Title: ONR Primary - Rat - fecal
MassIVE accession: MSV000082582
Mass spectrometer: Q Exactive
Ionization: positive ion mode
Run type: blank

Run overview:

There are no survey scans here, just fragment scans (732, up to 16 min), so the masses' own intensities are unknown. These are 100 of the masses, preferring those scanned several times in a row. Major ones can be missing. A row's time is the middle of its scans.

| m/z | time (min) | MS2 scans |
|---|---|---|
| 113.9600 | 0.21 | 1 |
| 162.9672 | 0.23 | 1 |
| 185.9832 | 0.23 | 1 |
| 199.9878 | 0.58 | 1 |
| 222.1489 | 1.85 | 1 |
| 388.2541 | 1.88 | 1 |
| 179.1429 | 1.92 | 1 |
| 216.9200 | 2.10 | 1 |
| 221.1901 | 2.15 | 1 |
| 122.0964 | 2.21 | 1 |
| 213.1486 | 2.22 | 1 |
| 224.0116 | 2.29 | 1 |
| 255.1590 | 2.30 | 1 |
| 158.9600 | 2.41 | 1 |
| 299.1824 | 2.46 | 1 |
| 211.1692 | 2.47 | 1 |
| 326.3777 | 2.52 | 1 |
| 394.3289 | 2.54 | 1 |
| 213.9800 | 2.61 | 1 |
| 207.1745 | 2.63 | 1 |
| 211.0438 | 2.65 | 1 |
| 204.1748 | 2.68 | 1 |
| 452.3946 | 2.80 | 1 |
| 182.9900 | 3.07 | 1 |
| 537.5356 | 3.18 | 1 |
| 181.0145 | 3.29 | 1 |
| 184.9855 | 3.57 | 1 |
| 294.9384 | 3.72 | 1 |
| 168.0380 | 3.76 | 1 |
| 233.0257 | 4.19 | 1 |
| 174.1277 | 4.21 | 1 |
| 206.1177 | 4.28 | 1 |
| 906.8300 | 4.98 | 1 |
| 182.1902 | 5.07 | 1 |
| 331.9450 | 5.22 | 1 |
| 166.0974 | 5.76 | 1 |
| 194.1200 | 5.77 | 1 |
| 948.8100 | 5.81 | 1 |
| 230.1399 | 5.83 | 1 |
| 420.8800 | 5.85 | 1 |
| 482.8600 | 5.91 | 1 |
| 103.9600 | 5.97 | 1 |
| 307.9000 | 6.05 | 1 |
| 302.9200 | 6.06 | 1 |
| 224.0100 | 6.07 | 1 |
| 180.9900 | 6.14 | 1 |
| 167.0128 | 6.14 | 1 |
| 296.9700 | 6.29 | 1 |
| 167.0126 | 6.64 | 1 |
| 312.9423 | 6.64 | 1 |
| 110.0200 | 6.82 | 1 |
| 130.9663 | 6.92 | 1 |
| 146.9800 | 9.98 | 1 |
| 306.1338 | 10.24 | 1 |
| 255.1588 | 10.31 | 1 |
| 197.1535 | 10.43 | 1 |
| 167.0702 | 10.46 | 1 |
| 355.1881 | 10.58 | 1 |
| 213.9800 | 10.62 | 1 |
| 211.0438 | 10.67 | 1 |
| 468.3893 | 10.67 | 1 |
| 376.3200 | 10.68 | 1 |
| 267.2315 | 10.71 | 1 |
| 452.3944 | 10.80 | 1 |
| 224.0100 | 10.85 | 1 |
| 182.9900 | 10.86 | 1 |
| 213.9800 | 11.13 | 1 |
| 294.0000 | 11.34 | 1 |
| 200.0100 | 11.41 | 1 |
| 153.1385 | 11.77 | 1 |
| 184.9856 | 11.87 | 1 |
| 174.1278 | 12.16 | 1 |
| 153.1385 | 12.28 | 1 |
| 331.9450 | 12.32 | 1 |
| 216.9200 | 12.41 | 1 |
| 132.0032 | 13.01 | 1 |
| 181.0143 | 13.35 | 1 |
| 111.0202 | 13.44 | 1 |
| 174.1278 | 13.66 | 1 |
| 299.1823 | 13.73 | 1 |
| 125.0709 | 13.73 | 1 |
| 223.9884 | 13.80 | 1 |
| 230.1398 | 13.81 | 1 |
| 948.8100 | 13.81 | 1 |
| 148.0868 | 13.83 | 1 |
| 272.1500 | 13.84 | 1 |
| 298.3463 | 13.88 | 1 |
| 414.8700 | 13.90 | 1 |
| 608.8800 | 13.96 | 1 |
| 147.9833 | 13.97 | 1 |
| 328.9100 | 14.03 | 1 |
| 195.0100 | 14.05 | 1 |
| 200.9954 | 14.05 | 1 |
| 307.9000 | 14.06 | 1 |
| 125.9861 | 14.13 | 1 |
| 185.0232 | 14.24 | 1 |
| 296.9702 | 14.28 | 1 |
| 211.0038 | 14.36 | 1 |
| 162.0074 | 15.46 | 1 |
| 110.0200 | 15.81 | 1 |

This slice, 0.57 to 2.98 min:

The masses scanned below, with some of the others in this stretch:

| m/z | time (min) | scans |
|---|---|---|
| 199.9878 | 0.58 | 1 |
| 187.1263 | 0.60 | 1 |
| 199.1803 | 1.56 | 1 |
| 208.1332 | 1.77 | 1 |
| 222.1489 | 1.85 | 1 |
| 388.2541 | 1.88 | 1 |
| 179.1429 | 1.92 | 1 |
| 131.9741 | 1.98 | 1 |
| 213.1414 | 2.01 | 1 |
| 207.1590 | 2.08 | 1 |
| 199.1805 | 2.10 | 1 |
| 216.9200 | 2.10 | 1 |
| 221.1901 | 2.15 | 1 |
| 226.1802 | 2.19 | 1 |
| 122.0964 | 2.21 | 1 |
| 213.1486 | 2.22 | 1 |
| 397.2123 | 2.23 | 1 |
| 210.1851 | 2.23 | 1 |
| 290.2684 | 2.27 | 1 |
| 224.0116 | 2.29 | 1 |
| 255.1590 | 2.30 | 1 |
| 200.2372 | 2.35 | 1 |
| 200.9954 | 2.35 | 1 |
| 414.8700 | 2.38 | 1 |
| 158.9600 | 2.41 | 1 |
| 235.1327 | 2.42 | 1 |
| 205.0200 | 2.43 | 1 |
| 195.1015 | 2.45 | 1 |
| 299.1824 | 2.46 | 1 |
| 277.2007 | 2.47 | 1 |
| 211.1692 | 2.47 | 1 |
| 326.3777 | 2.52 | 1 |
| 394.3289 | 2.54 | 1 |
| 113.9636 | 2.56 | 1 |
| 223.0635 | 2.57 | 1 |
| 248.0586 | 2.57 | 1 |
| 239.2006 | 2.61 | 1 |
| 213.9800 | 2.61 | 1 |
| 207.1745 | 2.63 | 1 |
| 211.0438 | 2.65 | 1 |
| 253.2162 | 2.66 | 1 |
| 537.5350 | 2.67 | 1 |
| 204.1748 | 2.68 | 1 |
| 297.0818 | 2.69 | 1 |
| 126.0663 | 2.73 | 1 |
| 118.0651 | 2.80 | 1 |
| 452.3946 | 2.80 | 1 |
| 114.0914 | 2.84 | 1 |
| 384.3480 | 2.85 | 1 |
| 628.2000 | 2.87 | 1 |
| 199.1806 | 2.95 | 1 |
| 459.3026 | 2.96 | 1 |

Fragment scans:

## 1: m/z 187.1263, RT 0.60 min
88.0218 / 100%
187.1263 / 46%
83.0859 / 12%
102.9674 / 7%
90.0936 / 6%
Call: C9H19N2S+; most likely C9H18N2S as [M+H]+. No structure assigned. Estimated probability 0.91.

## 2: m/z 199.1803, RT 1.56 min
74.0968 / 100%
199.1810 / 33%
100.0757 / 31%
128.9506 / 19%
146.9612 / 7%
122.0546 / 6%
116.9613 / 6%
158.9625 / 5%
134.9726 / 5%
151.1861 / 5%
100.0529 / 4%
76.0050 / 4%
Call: C11H23N2O+; most likely C11H22N2O as [M+H]+. No structure assigned. Estimated probability 0.97. Likely class: Organic carbonic acids and derivatives.

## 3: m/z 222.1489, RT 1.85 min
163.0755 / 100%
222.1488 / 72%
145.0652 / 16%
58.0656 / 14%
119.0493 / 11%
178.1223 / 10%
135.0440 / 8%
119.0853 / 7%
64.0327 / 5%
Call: The ion is C13H20NO2+. Estimated probability 1.00.

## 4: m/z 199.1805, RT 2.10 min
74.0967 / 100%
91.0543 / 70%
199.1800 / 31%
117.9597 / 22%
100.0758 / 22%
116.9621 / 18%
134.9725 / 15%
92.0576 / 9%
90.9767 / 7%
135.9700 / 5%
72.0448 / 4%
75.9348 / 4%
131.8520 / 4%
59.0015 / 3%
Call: C11H23N2O+; most likely C11H22N2O as [M+H]+. No structure assigned. Estimated probability 0.91. Likely class: Organic carbonic acids and derivatives.
Chance of each structure for C11H22N2O [M+H]+: 0.21 3-cyclohexyl-1,1-diethylurea, CCN(CC)C(=O)NC1CCCCC1; 0.79 not listed

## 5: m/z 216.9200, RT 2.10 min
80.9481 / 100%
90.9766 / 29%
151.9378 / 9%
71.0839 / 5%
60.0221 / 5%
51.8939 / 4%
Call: Likely inorganic or metal-containing ion. Estimated probability 0.80.

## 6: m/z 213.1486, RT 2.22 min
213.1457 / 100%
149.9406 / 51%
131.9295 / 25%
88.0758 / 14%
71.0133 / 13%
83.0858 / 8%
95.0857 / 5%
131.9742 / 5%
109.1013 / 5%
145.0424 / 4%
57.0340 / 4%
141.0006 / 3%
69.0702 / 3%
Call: No confident match or formula.

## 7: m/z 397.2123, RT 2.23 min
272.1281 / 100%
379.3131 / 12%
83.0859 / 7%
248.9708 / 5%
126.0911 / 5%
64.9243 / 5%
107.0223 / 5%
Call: Ion formula probably C23H29N2O4+. Estimated probability 0.66.

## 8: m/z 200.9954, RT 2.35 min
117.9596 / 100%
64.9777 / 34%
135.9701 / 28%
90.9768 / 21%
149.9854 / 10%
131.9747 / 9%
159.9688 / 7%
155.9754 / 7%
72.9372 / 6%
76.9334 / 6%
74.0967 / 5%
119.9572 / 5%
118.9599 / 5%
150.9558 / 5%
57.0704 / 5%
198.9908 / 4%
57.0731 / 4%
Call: Likely inorganic or metal-containing ion. Estimated probability 0.80.

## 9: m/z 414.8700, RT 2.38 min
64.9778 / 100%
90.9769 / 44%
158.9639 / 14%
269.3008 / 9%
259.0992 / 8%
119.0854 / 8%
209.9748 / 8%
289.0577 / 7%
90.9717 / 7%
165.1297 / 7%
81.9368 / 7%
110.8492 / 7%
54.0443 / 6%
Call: Likely inorganic or metal-containing ion. Estimated probability 0.80.

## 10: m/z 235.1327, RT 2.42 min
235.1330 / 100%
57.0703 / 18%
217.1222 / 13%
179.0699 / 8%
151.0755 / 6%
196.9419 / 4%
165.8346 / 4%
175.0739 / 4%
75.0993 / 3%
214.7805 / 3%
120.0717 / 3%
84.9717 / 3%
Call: The ion is C14H19O3+. Estimated probability 1.00.

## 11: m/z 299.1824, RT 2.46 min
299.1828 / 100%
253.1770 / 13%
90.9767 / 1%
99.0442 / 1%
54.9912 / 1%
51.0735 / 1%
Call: C14H28NaO5+; most likely C14H28O5 as [M+Na]+. No structure assigned. Another ion of the same compound would help confirm this. Estimated probability 0.91.

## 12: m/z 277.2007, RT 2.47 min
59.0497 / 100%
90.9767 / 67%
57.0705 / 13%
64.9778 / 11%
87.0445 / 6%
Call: Appears at about the same time as scan 11, and together they fit one molecule, C14H28O5, as [M+Na]+ there and [M+H]+ here. The ion is then C14H29O5+.

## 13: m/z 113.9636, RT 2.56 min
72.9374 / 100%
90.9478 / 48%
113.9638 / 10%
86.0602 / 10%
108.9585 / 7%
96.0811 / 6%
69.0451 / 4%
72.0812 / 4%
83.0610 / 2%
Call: Probably not a sample metabolite as such: iron adduct ion, FeC2H4NO+. Estimated probability 0.97.

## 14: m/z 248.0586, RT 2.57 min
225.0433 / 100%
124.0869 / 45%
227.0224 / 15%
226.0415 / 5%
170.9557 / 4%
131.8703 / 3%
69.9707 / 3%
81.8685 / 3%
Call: Likely siloxane background ion. Estimated probability 0.95.

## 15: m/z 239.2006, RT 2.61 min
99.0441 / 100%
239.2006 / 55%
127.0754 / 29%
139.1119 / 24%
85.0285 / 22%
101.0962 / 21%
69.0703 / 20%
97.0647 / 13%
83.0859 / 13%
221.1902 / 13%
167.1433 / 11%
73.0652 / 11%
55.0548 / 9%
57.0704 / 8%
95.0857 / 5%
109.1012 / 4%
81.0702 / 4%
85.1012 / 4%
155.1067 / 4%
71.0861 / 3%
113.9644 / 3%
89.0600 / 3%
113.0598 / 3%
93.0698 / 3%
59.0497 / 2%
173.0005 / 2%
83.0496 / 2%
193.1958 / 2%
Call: The ion is C15H27O2+. Estimated probability 1.00.

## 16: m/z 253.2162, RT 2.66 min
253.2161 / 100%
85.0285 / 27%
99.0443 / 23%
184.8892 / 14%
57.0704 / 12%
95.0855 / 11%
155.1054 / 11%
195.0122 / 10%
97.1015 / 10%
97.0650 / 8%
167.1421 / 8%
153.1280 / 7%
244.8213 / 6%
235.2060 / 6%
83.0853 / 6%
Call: The ion is C16H29O2+. Estimated probability 1.00.

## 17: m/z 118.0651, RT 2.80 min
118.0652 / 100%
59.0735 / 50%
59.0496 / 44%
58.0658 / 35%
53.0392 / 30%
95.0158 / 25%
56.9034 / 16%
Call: The ion is C8H8N+. A better scan would help confirm this.

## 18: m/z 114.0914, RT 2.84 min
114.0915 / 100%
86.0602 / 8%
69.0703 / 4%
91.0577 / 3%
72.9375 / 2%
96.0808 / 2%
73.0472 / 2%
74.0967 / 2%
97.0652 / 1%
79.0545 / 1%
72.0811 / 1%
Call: C6H12NO+; most likely C6H11NO as [M+H]+. No structure assigned. Estimated probability 0.89.
Chance of each structure for C6H11NO [M+H]+: 0.38 Caprolactam, OC1=NCCCCC1; 0.62 not listed

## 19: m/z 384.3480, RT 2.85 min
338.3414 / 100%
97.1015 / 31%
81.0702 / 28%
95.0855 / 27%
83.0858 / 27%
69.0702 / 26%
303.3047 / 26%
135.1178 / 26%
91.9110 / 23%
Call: C23H46NO3+; most likely C23H45NO3 as [M+H]+. No structure assigned. Estimated probability 0.92.
Chance of each structure for C23H45NO3 [M+H]+: 0.29 23-amino-23-oxotricosanoic acid, NC(=O)CCCCCCCCCCCCCCCCCCCCCC(=O)O; 0.71 not listed

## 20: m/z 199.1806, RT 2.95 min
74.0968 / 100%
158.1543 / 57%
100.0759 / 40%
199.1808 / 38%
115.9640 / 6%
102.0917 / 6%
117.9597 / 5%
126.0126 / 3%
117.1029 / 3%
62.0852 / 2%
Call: The ion is C11H23N2O+. Estimated probability 0.99.

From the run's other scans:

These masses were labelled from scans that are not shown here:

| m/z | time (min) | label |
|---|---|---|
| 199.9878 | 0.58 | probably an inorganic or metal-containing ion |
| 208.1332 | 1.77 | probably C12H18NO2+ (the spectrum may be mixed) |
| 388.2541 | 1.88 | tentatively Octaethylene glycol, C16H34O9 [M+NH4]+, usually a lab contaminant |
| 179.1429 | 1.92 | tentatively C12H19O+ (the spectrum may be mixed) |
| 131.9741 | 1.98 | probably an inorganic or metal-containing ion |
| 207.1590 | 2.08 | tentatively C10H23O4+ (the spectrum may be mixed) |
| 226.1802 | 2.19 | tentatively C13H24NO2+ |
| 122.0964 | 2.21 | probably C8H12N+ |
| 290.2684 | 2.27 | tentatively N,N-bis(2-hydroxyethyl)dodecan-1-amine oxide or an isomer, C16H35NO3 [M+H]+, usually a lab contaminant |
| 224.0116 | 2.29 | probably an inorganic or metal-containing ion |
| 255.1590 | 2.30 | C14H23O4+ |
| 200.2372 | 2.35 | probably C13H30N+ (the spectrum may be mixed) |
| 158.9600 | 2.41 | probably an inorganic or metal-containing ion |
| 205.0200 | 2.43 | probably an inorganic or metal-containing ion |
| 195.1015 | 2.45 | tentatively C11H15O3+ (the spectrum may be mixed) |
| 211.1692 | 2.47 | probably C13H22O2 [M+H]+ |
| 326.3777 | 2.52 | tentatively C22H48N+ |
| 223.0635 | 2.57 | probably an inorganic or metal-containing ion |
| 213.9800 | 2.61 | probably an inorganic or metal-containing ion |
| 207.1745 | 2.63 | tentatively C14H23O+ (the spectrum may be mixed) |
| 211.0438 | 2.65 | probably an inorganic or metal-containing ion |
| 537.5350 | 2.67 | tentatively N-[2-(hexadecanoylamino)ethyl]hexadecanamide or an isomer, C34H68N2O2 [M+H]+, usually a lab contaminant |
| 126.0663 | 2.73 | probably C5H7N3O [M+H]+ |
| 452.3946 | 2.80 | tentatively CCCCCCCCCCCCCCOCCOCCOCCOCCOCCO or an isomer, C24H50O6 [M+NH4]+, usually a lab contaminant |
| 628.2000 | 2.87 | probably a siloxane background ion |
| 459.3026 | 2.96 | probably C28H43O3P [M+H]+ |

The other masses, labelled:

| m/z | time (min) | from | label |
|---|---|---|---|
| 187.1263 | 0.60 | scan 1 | probably C9H18N2S [M+H]+ |
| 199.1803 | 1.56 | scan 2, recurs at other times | probably C11H22N2O [M+H]+ (perhaps background, or a peak's tail) |
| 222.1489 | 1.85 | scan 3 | C13H20NO2+ |
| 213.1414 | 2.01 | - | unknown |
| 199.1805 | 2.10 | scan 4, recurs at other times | probably C11H22N2O [M+H]+ (perhaps background, or a peak's tail) |
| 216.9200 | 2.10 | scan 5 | probably an inorganic or metal-containing ion |
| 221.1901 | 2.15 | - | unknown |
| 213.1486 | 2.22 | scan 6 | unknown |
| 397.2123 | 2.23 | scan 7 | tentatively C23H29N2O4+ |
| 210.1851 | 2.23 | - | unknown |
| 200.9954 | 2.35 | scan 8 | probably an inorganic or metal-containing ion |
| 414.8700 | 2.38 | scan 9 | probably an inorganic or metal-containing ion |
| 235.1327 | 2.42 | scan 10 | C14H19O3+ |
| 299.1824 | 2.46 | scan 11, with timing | probably [M+Na]+ of the molecule that gives 277.2007 (C14H28O5) |
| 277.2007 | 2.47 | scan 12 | probably C14H28O5 [M+H]+ |
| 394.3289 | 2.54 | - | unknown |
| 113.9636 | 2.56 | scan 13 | probably an iron adduct ion |
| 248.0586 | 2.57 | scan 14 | probably a siloxane background ion |
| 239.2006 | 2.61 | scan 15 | C15H27O2+ |
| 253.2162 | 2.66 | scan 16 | C16H29O2+ |
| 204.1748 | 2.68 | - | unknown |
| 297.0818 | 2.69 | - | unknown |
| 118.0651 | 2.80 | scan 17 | probably C8H8N+ |
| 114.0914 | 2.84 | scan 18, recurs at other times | probably C6H11NO [M+H]+ (perhaps background, or a peak's tail) |
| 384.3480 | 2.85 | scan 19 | probably C23H45NO3 [M+H]+ |
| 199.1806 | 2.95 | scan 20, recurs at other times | C11H23N2O+ (perhaps background, or a peak's tail) |

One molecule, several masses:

- At 2.47 min, 2 masses probably come from one molecule, C14H28O5: 277.2007 [M+H]+ and 299.1824 [M+Na]+.